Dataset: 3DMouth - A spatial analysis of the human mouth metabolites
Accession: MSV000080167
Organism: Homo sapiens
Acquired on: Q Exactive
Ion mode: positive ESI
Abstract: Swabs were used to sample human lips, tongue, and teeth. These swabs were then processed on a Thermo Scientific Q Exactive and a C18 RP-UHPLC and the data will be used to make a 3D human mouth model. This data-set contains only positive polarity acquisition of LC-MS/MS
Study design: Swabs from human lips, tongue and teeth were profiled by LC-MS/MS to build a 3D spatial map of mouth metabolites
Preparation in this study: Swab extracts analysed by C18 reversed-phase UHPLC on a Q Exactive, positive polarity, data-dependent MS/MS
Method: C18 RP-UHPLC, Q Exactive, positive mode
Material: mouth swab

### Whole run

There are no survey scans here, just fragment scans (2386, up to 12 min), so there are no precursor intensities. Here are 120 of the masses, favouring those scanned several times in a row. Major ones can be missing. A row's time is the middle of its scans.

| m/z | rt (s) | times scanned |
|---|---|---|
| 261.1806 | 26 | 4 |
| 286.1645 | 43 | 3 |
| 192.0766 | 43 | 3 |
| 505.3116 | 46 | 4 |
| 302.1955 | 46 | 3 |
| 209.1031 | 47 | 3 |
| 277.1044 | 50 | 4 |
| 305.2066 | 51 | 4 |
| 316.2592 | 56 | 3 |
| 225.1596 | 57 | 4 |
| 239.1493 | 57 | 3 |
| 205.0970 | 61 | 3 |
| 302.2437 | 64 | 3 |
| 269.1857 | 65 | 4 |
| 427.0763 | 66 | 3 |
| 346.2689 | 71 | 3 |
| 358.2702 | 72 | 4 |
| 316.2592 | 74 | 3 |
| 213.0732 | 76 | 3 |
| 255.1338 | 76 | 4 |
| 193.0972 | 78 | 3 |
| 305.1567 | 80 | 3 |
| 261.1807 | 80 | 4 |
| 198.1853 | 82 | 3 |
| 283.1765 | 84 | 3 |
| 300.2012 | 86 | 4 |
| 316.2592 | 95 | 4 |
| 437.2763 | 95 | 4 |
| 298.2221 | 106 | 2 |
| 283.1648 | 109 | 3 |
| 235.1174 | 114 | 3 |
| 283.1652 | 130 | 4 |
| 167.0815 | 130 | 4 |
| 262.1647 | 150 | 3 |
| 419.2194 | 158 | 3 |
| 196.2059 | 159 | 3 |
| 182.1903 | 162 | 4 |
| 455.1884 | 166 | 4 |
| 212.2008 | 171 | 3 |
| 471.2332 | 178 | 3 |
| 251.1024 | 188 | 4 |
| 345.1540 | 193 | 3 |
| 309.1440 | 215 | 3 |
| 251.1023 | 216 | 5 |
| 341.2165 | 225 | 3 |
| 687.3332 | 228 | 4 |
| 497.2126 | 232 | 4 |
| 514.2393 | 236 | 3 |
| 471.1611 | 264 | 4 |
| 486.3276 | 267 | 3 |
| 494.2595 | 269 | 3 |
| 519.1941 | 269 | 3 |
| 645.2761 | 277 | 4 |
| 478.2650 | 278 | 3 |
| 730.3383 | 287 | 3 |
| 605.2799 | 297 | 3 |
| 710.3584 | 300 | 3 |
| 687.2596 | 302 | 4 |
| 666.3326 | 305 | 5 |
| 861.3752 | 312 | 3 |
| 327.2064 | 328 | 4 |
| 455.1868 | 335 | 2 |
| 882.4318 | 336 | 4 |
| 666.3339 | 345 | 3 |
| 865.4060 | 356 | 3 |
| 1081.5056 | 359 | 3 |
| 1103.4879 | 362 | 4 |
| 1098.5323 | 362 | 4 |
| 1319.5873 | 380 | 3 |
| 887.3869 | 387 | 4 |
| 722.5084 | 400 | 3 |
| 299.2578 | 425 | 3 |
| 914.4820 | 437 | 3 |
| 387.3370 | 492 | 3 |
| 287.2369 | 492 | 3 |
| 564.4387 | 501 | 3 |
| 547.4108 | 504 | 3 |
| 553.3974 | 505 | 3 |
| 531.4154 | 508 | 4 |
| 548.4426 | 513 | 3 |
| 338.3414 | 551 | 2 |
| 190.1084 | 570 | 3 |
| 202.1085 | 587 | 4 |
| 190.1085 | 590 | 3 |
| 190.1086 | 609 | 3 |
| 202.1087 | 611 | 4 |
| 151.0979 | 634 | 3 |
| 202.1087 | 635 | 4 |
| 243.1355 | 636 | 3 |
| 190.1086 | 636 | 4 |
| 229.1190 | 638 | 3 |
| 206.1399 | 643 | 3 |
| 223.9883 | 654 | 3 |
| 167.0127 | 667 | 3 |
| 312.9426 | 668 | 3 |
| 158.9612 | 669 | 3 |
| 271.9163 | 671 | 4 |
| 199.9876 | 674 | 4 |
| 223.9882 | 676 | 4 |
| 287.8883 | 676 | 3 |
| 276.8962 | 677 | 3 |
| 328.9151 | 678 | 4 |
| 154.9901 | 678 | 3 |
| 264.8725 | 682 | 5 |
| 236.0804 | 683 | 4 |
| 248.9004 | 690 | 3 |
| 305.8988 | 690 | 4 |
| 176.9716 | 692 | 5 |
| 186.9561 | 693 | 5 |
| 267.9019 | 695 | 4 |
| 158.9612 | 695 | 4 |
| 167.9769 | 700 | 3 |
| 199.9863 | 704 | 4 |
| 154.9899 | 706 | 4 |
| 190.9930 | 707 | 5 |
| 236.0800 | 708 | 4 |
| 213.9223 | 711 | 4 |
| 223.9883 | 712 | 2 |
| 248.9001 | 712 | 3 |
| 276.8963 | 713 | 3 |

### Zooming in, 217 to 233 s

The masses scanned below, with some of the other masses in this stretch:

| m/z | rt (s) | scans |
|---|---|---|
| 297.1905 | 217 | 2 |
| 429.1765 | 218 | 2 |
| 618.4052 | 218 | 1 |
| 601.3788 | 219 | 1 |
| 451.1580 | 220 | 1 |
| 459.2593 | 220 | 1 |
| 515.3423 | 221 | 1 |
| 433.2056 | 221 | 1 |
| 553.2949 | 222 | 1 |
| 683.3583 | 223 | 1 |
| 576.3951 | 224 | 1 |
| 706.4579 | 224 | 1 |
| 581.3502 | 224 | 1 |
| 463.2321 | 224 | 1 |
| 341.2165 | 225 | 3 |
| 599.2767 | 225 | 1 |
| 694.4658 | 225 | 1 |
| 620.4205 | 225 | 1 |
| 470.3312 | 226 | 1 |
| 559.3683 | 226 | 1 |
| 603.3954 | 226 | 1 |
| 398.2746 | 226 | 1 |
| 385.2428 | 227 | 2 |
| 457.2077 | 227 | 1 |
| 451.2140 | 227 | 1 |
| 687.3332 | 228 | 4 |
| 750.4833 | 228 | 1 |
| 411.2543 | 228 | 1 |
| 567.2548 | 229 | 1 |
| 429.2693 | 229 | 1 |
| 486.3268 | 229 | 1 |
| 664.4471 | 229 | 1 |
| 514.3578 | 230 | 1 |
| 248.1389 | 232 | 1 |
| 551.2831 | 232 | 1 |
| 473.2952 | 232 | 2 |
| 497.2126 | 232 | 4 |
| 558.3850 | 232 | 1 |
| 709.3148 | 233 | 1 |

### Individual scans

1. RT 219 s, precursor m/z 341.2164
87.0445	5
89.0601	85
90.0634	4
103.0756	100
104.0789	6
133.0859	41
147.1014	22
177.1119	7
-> Tentatively COCCOCCOCCOCCOCCOCCOCCO or a related isomer (C15H32O8, [M+H]+). Likely class: Organooxygen compounds.
Structure candidates for C15H32O8 [M+H]+, most likely first:
  COCCOCCOCCOCCOCCOCCOCCO 0.50
  none of these 0.50
Peak formulas, by exact mass:
  87.0445 C4H7O2+
  89.0601 C4H9O2+
  103.0756 C5H11O2+
  133.0859 C6H13O3+
  147.1014 C7H15O3+
  177.1119 C8H17O4+

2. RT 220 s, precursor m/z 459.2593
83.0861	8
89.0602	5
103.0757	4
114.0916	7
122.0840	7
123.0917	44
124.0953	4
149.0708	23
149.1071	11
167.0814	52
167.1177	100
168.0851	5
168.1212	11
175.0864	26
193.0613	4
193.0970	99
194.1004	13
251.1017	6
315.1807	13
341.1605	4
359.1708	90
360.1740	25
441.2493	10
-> Low-mass fragments fit 149.1071 C9H13N2+, 123.0917 C7H11N2+, 83.0861 C6H11+. Candidate ion formulas, none certain: C24H35N4O5+, score 0.36. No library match.

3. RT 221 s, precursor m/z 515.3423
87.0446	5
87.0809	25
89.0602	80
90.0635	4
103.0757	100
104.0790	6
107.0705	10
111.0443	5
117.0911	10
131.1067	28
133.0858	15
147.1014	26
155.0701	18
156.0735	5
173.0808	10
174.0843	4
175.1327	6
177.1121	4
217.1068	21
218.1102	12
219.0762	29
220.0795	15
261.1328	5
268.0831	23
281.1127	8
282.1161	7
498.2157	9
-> Best ion formula, uncertain: C24H51O11+. Likely class: Organooxygen compounds.
Structure candidates for C24H50O11 [M+H]+, most likely first:
  COCCOCCOCCOCCOCCOCCOCCOCCOCCOCCOC(C)C 0.14
  CCCOCCOCCOCCOCCOCCOCCOCCOCCOCCOCCOC 0.08
  none of these 0.78
Peak formulas, by exact mass:
  87.0446 C4H7O2+
  87.0809 C5H11O+
  89.0602 C4H9O2+
  103.0757 C5H11O2+
  107.0705 C4H11O3+
  111.0443 C6H7O2+
  117.0911 C6H13O2+
  131.1067 C7H15O2+
  133.0858 C6H13O3+
  147.1014 C7H15O3+
  173.0808 C8H13O4+
  175.1327 C9H19O3+
  177.1121 C8H17O4+
  217.1068 C10H17O5+
  218.1102 C17H14+•
  261.1328 C12H21O6+

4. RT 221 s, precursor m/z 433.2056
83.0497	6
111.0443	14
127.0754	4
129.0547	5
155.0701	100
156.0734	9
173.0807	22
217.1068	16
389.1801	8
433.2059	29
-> [M+H]+ of C20H32O10; best candidate, uncertain: 1,4,7,14,17,20-hexaoxacyclohexacosane-8,13,21,26-tetrone, O=C1CCCCC(=O)OCCOCCOC(=O)CCCCC(=O)OCCOCCO1. Likely class: Carboxylic acids and derivatives.
Structure candidates for C20H32O10 [M+H]+, most likely first:
  1,4,7,14,17,20-hexaoxacyclohexacosane-8,13,21,26-tetrone, O=C1CCCCC(=O)OCCOCCOC(=O)CCCCC(=O)OCCOCCO1 0.67
  none of these 0.33
Peak formulas, by exact mass:
  83.0497 C5H7O+
  111.0443 C6H7O2+
  127.0754 C7H11O2+
  129.0547 C6H9O3+
  173.0807 C8H13O4+
  217.1068 C10H17O5+
  389.1801 C18H29O9+
  433.2059 C20H33O10+ precursor

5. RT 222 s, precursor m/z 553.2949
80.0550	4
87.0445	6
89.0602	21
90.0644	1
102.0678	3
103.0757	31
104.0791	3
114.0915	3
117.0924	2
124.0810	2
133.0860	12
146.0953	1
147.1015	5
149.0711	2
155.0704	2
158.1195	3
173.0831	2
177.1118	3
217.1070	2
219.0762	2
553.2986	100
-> Best ion formula, uncertain: C24H50KO11+. This ion alone may not settle the call.
Peak formulas, by exact mass:
  87.0445 C4H7O2+
  89.0602 C4H9O2+
  103.0757 C5H11O2+
  133.0860 C6H13O3+
  147.1015 C7H15O3+
  177.1118 C8H17O4+
  217.1070 C10H17O5+
  553.2986 C24H50KO11+ precursor

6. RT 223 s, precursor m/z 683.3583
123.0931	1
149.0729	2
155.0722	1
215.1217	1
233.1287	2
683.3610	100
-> Best ion formula, uncertain: C30H60KO14+. This ion alone may not settle the call.

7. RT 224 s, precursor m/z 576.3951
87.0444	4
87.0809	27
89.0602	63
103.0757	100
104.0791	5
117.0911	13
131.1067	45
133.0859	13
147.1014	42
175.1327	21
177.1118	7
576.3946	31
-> Ion C26H58NO12+, likely [M+NH4]+ of C26H54O12; structure open. Likely class: Organooxygen compounds.
Structure candidates for C26H54O12 [M+NH4]+, most likely first:
  COCCOCCOCCOCCOCCOCCOCCOCCOCCOCCOCCOC(C)C 0.28
  CCCOCCOCCOCCOCCOCCOCCOCCOCCOCCOCCOCCOC 0.10
  CCOCCOCCOCCOCCOCCOCCOCCOCCOCCOCCOCCOCC 0.03
  none of these 0.59
Peak formulas, by exact mass:
  87.0444 C4H7O2+
  87.0809 C5H11O+
  89.0602 C4H9O2+
  103.0757 C5H11O2+
  117.0911 C6H13O2+
  131.1067 C7H15O2+
  133.0859 C6H13O3+
  147.1014 C7H15O3+
  175.1327 C9H19O3+
  177.1118 C8H17O4+
  576.3946 C26H58NO12+ precursor

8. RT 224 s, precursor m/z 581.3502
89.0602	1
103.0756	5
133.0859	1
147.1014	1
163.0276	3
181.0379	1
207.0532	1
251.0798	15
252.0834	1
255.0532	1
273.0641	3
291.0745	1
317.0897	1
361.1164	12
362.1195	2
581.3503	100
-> Comes out with scan 7, and the two masses fit one molecule, C26H54O12, as [M+NH4]+ there and [M+Na]+ here. That would make the ion C26H54NaO12+.

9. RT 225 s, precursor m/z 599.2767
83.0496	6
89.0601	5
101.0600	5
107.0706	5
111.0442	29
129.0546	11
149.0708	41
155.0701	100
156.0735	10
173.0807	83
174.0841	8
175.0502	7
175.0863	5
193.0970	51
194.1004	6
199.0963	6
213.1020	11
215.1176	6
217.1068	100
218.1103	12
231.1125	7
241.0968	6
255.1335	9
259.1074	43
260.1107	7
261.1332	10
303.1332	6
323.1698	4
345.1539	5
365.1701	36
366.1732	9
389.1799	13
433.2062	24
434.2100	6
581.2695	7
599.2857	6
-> Low-mass fragments fit 89.0601 C4H9O2+. Candidate ion formulas, none certain: C23H43N4O14+, score 0.27. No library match.

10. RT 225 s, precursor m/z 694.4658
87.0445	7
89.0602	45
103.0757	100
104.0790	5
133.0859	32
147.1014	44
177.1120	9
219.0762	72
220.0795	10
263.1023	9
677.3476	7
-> Low-mass fragments fit 89.0602 C4H9O2+, 87.0445 C4H7O2+. Commonly read as 89.0602 (polyethylene glycol unit), though other structures fit. No formula scored well. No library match.

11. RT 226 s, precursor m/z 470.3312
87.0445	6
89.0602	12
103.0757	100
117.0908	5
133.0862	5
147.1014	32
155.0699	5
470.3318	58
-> Best ion formula, uncertain: C22H48NO9+. This ion alone may not settle the call.
Peak formulas, by exact mass:
  87.0445 C4H7O2+
  89.0602 C4H9O2+
  103.0757 C5H11O2+
  117.0908 C6H13O2+
  133.0862 C6H13O3+
  147.1014 C7H15O3+
  470.3318 C22H48NO9+ precursor

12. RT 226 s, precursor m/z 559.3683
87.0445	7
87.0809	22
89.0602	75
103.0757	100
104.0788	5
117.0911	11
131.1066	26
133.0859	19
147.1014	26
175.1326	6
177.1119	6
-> Comes out with scan 7, and together they fit one molecule, C26H54O12, as [M+NH4]+ there and [M+H]+ here. That would make the ion C26H55O12+.
Structure candidates for C26H54O12 [M+H]+, most likely first:
  COCCOCCOCCOCCOCCOCCOCCOCCOCCOCCOCCOC(C)C 0.24
  CCCOCCOCCOCCOCCOCCOCCOCCOCCOCCOCCOCCOC 0.16
  none of these 0.60
Peak formulas, by exact mass:
  87.0445 C4H7O2+
  87.0809 C5H11O+
  89.0602 C4H9O2+
  103.0757 C5H11O2+
  117.0911 C6H13O2+
  131.1066 C7H15O2+
  133.0859 C6H13O3+
  147.1014 C7H15O3+
  175.1326 C9H19O3+
  177.1119 C8H17O4+

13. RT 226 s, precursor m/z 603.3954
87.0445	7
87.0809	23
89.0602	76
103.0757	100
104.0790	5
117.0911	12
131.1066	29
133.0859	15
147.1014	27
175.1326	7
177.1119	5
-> Best ion formula, uncertain: C28H59O13+. Likely class: Organooxygen compounds.
Peak formulas, by exact mass:
  87.0445 C4H7O2+
  87.0809 C5H11O+
  89.0602 C4H9O2+
  103.0757 C5H11O2+
  117.0911 C6H13O2+
  131.1066 C7H15O2+
  133.0859 C6H13O3+
  147.1014 C7H15O3+
  175.1326 C9H19O3+
  177.1119 C8H17O4+

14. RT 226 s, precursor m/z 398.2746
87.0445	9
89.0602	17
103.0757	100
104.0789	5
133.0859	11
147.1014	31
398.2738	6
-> [M+NH4]+ of C18H36O8; best candidate, uncertain: C=CCOCCOCCOCCOCCOCCOCCOCCOC. Likely class: Organooxygen compounds.
Structure candidates for C18H36O8 [M+NH4]+, most likely first:
  C=CCOCCOCCOCCOCCOCCOCCOCCOC 0.68
  none of these 0.32
Peak formulas, by exact mass:
  87.0445 C4H7O2+
  89.0602 C4H9O2+
  103.0757 C5H11O2+
  133.0859 C6H13O3+
  147.1014 C7H15O3+
  398.2738 C18H40NO8+ precursor

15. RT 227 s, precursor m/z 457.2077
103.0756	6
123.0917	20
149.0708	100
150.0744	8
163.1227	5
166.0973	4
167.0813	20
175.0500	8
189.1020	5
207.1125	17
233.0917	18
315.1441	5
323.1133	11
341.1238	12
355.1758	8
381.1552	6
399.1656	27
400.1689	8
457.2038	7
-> Low-mass fragments fit 123.0917 C7H11N2+. Candidate ion formulas, none certain: C23H29N4O6+, score 0.14. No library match.

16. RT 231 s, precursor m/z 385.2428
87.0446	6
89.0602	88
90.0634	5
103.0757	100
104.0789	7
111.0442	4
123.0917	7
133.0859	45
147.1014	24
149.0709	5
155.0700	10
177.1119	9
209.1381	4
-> [M+H]+ of C17H36O9; best candidate, uncertain: COCCOCCOCCOCCOCCOCCOCCOCCO. Likely class: Organooxygen compounds.
Structure candidates for C17H36O9 [M+H]+, most likely first:
  COCCOCCOCCOCCOCCOCCOCCOCCO 0.52
  none of these 0.48
Peak formulas, by exact mass:
  87.0446 C4H7O2+
  89.0602 C4H9O2+
  103.0757 C5H11O2+
  111.0442 C6H7O2+
  133.0859 C6H13O3+
  147.1014 C7H15O3+
  177.1119 C8H17O4+
  209.1381 C9H21O5+

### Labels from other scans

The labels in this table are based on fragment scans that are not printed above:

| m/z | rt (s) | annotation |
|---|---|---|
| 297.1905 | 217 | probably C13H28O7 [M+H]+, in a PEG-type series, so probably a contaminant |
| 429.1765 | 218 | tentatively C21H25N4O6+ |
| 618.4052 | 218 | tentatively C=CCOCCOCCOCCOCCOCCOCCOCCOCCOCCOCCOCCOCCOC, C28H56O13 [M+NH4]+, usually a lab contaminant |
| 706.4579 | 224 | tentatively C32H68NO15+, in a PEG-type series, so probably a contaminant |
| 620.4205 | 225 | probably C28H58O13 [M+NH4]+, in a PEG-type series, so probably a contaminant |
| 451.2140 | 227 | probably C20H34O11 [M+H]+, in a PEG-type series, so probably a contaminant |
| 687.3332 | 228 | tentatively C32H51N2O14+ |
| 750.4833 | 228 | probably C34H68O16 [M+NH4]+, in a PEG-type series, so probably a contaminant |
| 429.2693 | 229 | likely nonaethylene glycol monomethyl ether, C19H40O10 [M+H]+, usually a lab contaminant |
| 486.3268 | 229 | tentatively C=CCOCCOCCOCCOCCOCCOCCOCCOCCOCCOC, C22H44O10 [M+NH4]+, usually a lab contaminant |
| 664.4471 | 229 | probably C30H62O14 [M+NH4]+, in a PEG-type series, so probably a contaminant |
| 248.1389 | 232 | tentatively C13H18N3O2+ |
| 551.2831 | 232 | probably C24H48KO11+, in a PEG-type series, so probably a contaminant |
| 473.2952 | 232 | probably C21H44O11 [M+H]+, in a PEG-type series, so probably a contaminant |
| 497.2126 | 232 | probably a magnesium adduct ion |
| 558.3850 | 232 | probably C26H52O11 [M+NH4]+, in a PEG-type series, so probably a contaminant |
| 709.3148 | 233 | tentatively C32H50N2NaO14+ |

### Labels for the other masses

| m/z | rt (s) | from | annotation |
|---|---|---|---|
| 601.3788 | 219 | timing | probably [M+H]+ of the molecule that gives 618.4052 (tentatively C=CCOCCOCCOCCOCCOCCOCCOCCOCCOCCOCCOCCOCCOC), usually a lab contaminant |
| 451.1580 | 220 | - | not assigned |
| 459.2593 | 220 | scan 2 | not assigned |
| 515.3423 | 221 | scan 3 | tentatively C24H51O11+ |
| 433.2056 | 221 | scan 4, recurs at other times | tentatively 1,4,7,14,17,20-hexaoxacyclohexacosane-8,13,21,26-tetrone, C20H32O10 [M+H]+, usually a lab contaminant (perhaps background, or a peak's tail) |
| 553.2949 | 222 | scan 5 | tentatively C24H50KO11+ |
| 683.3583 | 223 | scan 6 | tentatively C30H60KO14+, in a PEG-type series, so probably a contaminant |
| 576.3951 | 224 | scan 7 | probably C26H54O12 [M+NH4]+, in a PEG-type series, so probably a contaminant |
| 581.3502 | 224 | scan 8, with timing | probably [M+Na]+ of the molecule that gives 576.3951 (C26H54O12), in a PEG-type series, so probably a contaminant |
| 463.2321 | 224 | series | probably a PEG-type polymer or detergent, one of a series 44.026 Da apart in neutral mass |
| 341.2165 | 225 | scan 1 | tentatively COCCOCCOCCOCCOCCOCCOCCO or an isomer, C15H32O8 [M+H]+, usually a lab contaminant |
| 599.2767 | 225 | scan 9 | not assigned |
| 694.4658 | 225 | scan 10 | not assigned |
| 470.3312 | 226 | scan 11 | tentatively C22H48NO9+, in a PEG-type series, so probably a contaminant |
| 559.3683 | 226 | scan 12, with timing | probably [M+H]+ of the molecule that gives 576.3951 (C26H54O12), in a PEG-type series, so probably a contaminant |
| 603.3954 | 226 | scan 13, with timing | probably [M+H]+ of the molecule that gives 620.4205 (C28H58O13), in a PEG-type series, so probably a contaminant |
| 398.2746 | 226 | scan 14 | tentatively C=CCOCCOCCOCCOCCOCCOCCOCCOC, C18H36O8 [M+NH4]+, usually a lab contaminant |
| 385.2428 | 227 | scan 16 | tentatively COCCOCCOCCOCCOCCOCCOCCOCCO, C17H36O9 [M+H]+, usually a lab contaminant |
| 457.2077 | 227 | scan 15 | not assigned |
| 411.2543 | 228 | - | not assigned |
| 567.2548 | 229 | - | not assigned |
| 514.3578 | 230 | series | probably a PEG-type polymer or detergent, one of a series 44.026 Da apart in neutral mass |

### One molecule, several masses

- At 218 s, 2 masses probably come from one molecule, tentatively C=CCOCCOCCOCCOCCOCCOCCOCCOCCOCCOCCOCCOCCOC (C28H56O13), usually a lab contaminant: 618.4052 [M+NH4]+ and 601.3788 [M+H]+.
- At 224 s, 3 masses probably come from one molecule, C26H54O12, in a PEG-type series, so probably a contaminant: 576.3951 [M+NH4]+, 559.3683 [M+H]+ and 581.3502 [M+Na]+.
- At 225 s, 2 masses probably come from one molecule, C28H58O13, in a PEG-type series, so probably a contaminant: 620.4205 [M+NH4]+ and 603.3954 [M+H]+.